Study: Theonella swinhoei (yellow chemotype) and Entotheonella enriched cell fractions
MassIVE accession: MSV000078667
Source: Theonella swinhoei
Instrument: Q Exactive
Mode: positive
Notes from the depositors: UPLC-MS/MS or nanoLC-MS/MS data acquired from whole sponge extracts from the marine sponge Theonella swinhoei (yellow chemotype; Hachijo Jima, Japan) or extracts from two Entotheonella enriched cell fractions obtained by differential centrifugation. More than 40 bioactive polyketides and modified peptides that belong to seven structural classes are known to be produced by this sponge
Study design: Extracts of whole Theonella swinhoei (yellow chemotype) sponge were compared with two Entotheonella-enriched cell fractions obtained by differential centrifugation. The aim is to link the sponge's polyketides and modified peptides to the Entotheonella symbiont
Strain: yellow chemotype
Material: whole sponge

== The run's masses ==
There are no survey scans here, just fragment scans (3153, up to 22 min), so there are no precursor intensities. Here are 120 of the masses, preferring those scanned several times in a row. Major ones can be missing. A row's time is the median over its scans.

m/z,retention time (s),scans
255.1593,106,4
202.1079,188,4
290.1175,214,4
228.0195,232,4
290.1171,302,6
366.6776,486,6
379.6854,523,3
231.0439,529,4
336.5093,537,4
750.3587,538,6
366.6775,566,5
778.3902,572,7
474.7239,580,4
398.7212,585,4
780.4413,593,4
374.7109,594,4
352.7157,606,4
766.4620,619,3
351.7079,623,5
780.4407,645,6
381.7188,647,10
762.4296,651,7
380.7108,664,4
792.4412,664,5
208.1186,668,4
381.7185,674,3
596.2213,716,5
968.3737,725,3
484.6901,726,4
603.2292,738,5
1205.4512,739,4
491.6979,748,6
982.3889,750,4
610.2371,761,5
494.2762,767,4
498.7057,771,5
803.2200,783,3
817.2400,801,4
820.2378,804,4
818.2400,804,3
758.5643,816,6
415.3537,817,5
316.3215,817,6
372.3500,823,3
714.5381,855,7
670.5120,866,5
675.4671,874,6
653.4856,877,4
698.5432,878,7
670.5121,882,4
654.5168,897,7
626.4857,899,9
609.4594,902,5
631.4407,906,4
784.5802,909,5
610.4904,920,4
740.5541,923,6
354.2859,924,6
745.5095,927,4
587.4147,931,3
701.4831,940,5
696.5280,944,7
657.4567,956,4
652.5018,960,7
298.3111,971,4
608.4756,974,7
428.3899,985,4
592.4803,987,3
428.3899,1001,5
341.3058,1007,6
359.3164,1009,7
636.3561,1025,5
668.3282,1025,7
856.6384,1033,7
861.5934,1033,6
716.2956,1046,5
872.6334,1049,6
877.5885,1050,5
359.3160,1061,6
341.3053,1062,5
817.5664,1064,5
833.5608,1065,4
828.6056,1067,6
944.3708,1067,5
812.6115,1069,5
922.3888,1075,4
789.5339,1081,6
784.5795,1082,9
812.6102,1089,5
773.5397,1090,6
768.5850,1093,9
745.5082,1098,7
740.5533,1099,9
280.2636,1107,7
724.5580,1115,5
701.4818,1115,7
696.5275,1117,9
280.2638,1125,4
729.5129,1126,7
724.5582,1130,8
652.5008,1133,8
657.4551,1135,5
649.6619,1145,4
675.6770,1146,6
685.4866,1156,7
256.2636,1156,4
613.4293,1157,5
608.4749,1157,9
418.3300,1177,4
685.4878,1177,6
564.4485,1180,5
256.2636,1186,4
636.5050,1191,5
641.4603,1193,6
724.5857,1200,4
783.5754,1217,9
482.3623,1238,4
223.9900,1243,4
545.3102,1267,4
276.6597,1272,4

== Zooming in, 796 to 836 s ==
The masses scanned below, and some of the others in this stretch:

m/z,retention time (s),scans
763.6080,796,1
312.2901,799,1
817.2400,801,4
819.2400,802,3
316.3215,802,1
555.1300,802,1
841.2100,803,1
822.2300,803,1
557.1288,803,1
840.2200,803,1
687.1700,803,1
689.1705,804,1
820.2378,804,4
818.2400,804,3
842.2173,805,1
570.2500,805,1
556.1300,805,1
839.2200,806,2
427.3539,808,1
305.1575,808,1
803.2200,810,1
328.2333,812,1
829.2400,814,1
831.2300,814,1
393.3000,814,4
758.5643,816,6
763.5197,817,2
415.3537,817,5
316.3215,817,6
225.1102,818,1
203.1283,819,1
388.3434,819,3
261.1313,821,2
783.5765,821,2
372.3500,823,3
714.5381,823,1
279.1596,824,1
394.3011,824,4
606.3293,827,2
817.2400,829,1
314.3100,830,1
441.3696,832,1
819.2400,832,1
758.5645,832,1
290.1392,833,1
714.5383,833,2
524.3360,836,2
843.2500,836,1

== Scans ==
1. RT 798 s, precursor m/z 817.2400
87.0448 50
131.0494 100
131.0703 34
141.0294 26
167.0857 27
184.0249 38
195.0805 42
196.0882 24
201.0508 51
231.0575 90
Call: Small ions: 141.0294 C5H5N2O3+, 87.0448 C4H7O2+.

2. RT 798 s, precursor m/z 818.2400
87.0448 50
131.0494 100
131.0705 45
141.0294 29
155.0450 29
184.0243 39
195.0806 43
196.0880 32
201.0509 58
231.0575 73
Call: Small ions: 141.0294 C5H5N2O3+, 131.0705 C6H11O3+, 87.0448 C4H7O2+.

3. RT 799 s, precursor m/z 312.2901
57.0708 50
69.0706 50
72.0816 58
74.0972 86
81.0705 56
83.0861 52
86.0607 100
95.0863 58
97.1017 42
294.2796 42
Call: Precursor loses H2O to 294.2796. Fragment formulas: 86.0607 C4H8NO+, 74.0972 C4H12N+. Tentatively the lipid SPB 19:2;O2 (C19H37NO2, [M+H]+). Confidence 0.83.

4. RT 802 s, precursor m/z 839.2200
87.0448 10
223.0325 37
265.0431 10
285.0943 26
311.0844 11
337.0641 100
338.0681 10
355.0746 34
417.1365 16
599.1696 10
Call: Small ions: 87.0448 C4H7O2+.

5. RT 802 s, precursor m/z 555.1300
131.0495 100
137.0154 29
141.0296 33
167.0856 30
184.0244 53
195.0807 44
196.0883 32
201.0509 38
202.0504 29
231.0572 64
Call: Small ions: 141.0296 C5H5N2O3+.

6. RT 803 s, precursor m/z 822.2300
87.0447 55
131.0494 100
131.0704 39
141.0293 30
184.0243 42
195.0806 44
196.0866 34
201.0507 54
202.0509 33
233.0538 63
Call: Small ions: 141.0293 C5H5N2O3+, 87.0447 C4H7O2+.

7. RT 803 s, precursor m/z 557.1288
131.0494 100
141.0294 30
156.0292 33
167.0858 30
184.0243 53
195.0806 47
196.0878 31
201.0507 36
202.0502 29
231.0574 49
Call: Small ions: 141.0294 C5H5N2O3+.

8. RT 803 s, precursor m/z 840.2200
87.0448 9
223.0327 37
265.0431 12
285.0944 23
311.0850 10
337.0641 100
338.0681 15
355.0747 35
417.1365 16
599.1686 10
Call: Small ions: 87.0448 C4H7O2+.

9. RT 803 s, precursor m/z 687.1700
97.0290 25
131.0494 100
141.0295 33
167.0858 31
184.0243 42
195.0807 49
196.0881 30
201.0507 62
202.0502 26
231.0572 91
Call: Small ions: 141.0295 C5H5N2O3+, 97.0290 C5H5O2+.

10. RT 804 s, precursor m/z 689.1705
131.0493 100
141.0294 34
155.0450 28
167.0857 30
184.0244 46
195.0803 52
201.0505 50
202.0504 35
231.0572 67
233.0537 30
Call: Small ions: 155.0450 C6H7N2O3+, 141.0294 C5H5N2O3+.

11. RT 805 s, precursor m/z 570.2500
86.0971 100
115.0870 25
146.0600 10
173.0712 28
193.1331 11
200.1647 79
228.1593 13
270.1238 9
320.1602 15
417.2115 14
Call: Small ions: 115.0870 C5H11N2O+, 86.0971 C5H12N+. Possible markers: 86.0971 (leucine or isoleucine immonium).

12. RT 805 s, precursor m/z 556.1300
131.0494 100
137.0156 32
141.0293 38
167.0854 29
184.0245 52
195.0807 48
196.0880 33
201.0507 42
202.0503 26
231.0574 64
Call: Small ions: 141.0293 C5H5N2O3+.

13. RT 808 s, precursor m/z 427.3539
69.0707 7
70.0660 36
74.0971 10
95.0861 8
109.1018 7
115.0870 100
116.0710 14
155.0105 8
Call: Assigned product ions: 115.0870 C5H11N2O+, 70.0660 C4H8N+. C24H47N2O4+; most likely C24H46N2O4 as [M+H]+. No structure assigned. Confidence 0.87. Likely class: Carboxylic acids and derivatives.

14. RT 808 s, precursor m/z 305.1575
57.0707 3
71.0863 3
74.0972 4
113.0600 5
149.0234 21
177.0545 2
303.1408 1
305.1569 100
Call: Small ions: 113.0600 C6H9O2+, 74.0972 C4H12N+, 71.0863 C5H11+, 57.0707 C4H9+.

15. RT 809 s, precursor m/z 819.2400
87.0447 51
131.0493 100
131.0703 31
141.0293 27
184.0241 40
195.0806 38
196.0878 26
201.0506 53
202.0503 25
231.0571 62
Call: Small ions: 141.0293 C5H5N2O3+, 87.0447 C4H7O2+.

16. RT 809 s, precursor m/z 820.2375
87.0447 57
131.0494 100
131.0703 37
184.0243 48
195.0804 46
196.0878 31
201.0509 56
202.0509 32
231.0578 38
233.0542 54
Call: Small ions: 87.0447 C4H7O2+.

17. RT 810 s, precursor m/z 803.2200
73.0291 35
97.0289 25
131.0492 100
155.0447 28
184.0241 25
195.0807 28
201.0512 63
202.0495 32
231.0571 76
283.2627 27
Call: Small ions: 97.0289 C5H5O2+, 73.0291 C3H5O2+.

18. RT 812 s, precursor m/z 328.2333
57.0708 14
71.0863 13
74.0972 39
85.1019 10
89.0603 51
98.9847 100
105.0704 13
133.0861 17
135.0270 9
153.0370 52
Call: Best ion formula, uncertain: C14H34NO7+. Much of the strong signal is not assigned to this ion.

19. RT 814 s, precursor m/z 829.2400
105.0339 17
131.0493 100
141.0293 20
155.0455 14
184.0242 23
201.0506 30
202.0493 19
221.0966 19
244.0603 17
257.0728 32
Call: Small ions: 155.0455 C6H7N2O3+.

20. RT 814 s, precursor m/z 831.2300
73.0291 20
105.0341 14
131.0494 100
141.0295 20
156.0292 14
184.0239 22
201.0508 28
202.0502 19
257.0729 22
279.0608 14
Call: Small ions: 141.0295 C5H5N2O3+, 73.0291 C3H5O2+.

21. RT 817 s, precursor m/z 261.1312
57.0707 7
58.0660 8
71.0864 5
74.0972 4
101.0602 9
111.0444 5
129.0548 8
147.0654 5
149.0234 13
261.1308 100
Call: Small ions: 74.0972 C4H12N+, 71.0864 C5H11+, 58.0660 C3H8N+, 57.0707 C4H9+.

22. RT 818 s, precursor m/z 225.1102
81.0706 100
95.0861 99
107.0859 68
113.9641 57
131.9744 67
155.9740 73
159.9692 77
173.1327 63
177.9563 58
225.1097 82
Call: Composition C10H18NaO4+; not identified further. This ion alone may not settle the call. Much of the strong signal is not assigned to this ion.

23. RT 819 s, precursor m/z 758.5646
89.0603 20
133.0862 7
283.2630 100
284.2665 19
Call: Peaks explained: 283.2630 C18H35O2+, 133.0862 C6H13O3+, 89.0603 C4H9O2+. Likely CCCCCCCCCCCCCCCC(=O)OCCOCCOCCOCCOCCOCCOCCOCCOCCOCCOCCO or a close isomer (C38H76O13, [M+NH4]+). Confidence 0.72. Likely class: Fatty Acyls.

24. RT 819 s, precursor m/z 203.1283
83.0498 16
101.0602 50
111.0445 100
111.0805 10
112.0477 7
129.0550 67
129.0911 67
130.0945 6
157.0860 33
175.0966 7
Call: Precursor loses C2H6O to 157.0860. Fragment formulas: 129.0911 C7H13O2+, 111.0445 C6H7O2+. [M+H]+ of C10H18O4; best candidate, uncertain: Diethyl adipate, CCOC(=O)CCCCC(=O)OCC. Confidence 0.58. Likely class: Fatty Acyls.
Chance of each structure for C10H18O4 [M+H]+: 0.58 Diethyl adipate, CCOC(=O)CCCCC(=O)OCC; 0.42 not listed

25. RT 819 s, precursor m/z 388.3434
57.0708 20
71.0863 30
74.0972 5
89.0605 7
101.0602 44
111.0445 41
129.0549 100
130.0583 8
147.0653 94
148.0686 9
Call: Assigned ions: 147.0653 C6H11O4+, 129.0549 C6H9O3+, 101.0602 C5H9O2+. [M+NH4]+ of C22H42O4, probably Di(2-ethylhexyl) adipate, CCCCC(CC)COC(=O)CCCCC(=O)OCC(CC)CCCC. Confidence 0.78. Likely class: Fatty Acyls.
Chance of each structure for C22H42O4 [M+NH4]+: 0.78 Di(2-ethylhexyl) adipate, CCCCC(CC)COC(=O)CCCCC(=O)OCC(CC)CCCC; 0.22 not listed

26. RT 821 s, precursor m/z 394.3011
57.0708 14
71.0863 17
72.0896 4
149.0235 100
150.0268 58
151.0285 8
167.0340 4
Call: Best ion formula, uncertain: C22H42NaO4+. The selected precursor is its M+1 isotope peak.

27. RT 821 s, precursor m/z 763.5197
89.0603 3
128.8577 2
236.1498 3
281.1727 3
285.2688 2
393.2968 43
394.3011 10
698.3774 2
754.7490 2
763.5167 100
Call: Comes out with scan 23, and together they fit one molecule, C38H76O13, as [M+NH4]+ there and [M+Na]+ here. That would make the ion C38H76NaO13+.

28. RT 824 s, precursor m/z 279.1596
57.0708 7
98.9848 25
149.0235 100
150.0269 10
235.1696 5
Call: Assigned product ions: 235.1696 C15H23O2+, 149.0235 C8H5O3+, 57.0708 C4H9+. C16H23O4+; most likely C16H22O4 as [M+H]+. No structure assigned. Confidence 0.96. Likely class: Benzene and substituted derivatives.

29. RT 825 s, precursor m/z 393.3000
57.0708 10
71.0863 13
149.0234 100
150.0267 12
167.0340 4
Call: Assigned ions: 71.0863 C5H11+, 57.0708 C4H9+. Composition C22H42NaO4+; not identified further.

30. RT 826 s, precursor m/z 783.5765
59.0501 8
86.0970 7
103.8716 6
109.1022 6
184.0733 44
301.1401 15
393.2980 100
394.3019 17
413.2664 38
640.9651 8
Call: Small ions: 109.1022 C8H13+, 86.0970 C5H12N+.

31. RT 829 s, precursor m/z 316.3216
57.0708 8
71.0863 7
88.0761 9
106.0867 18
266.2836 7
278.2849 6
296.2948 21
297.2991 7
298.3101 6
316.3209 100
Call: Peaks explained: 71.0863 C5H11+, 57.0708 C4H9+. Composition C19H42NO2+; not identified further. Confidence 1.00.

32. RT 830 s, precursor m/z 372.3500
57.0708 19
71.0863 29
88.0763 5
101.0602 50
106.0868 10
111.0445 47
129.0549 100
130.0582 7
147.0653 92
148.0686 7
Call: Assigned ions: 129.0549 C6H9O3+, 111.0445 C6H7O2+, 101.0602 C5H9O2+, 71.0863 C5H11+. Best ion formula, uncertain: C22H46NO3+. Confidence 0.53.

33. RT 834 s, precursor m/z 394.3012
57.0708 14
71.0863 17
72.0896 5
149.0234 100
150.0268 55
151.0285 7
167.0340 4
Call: Composition C22H42NaO4+; not identified further. The selected precursor is its M+1 isotope peak.

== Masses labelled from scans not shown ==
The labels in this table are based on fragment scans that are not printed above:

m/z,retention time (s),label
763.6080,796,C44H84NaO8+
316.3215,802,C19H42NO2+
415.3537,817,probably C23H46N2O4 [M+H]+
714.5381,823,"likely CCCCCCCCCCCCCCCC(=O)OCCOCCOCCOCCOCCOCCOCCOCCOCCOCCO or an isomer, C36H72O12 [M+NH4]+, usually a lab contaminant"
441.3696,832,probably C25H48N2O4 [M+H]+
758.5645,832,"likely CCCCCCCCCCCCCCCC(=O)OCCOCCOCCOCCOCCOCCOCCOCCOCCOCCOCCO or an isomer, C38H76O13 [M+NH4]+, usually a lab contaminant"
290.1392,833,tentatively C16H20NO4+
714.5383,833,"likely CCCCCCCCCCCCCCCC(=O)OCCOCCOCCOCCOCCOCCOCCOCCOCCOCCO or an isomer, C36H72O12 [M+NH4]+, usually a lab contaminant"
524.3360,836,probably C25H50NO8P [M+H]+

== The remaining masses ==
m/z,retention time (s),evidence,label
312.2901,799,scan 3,"tentatively SPB 19:2;O2, C19H37NO2 [M+H]+"
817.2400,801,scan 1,unassigned
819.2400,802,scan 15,unassigned
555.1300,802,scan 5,unassigned
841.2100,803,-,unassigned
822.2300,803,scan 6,unassigned
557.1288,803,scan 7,unassigned
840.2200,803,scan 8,unassigned
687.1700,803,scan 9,unassigned
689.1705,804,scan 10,unassigned
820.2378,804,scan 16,unassigned
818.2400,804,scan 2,unassigned
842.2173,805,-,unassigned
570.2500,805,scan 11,unassigned
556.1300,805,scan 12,unassigned
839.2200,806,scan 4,unassigned
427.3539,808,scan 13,probably C24H46N2O4 [M+H]+
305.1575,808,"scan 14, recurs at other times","unassigned (perhaps background, or a peak's tail)"
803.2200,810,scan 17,unassigned
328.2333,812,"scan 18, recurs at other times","tentatively C14H34NO7+ (the spectrum may be mixed) (perhaps background, or a peak's tail)"
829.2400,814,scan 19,unassigned
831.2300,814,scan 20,unassigned
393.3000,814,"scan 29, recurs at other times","probably C22H42NaO4+ (perhaps background, or a peak's tail)"
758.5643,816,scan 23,"likely CCCCCCCCCCCCCCCC(=O)OCCOCCOCCOCCOCCOCCOCCOCCOCCOCCOCCO or an isomer, C38H76O13 [M+NH4]+, usually a lab contaminant"
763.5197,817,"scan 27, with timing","probably [M+Na]+ of the molecule that gives 758.5643 (C38H76O13), usually a lab contaminant"
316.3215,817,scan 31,C19H42NO2+
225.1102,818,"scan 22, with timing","probably [M+Na]+ of the molecule that gives 203.1283 (tentatively Diethyl adipate), usually a lab contaminant"
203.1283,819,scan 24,"tentatively Diethyl adipate, C10H18O4 [M+H]+, usually a lab contaminant"
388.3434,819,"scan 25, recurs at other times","likely Di(2-ethylhexyl) adipate, C22H42O4 [M+NH4]+, usually a lab contaminant (perhaps background, or a peak's tail)"
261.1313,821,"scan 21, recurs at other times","unassigned (perhaps background, or a peak's tail)"
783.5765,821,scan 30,unassigned
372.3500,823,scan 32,tentatively C22H46NO3+
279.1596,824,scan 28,probably C16H22O4 [M+H]+
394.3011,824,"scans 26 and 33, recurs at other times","perhaps an isotope peak of C22H42NaO4+ (perhaps background, or a peak's tail)"
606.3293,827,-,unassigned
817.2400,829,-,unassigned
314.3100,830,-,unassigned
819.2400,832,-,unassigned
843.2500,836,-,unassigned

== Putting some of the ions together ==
- At 816 s, 2 masses probably come from one molecule, likely CCCCCCCCCCCCCCCC(=O)OCCOCCOCCOCCOCCOCCOCCOCCOCCOCCOCCO or an isomer (C38H76O13), usually a lab contaminant: 758.5643 [M+NH4]+ and 763.5197 [M+Na]+.
- At 819 s, 2 masses probably come from one molecule, tentatively Diethyl adipate (C10H18O4), usually a lab contaminant: 203.1283 [M+H]+ and 225.1102 [M+Na]+.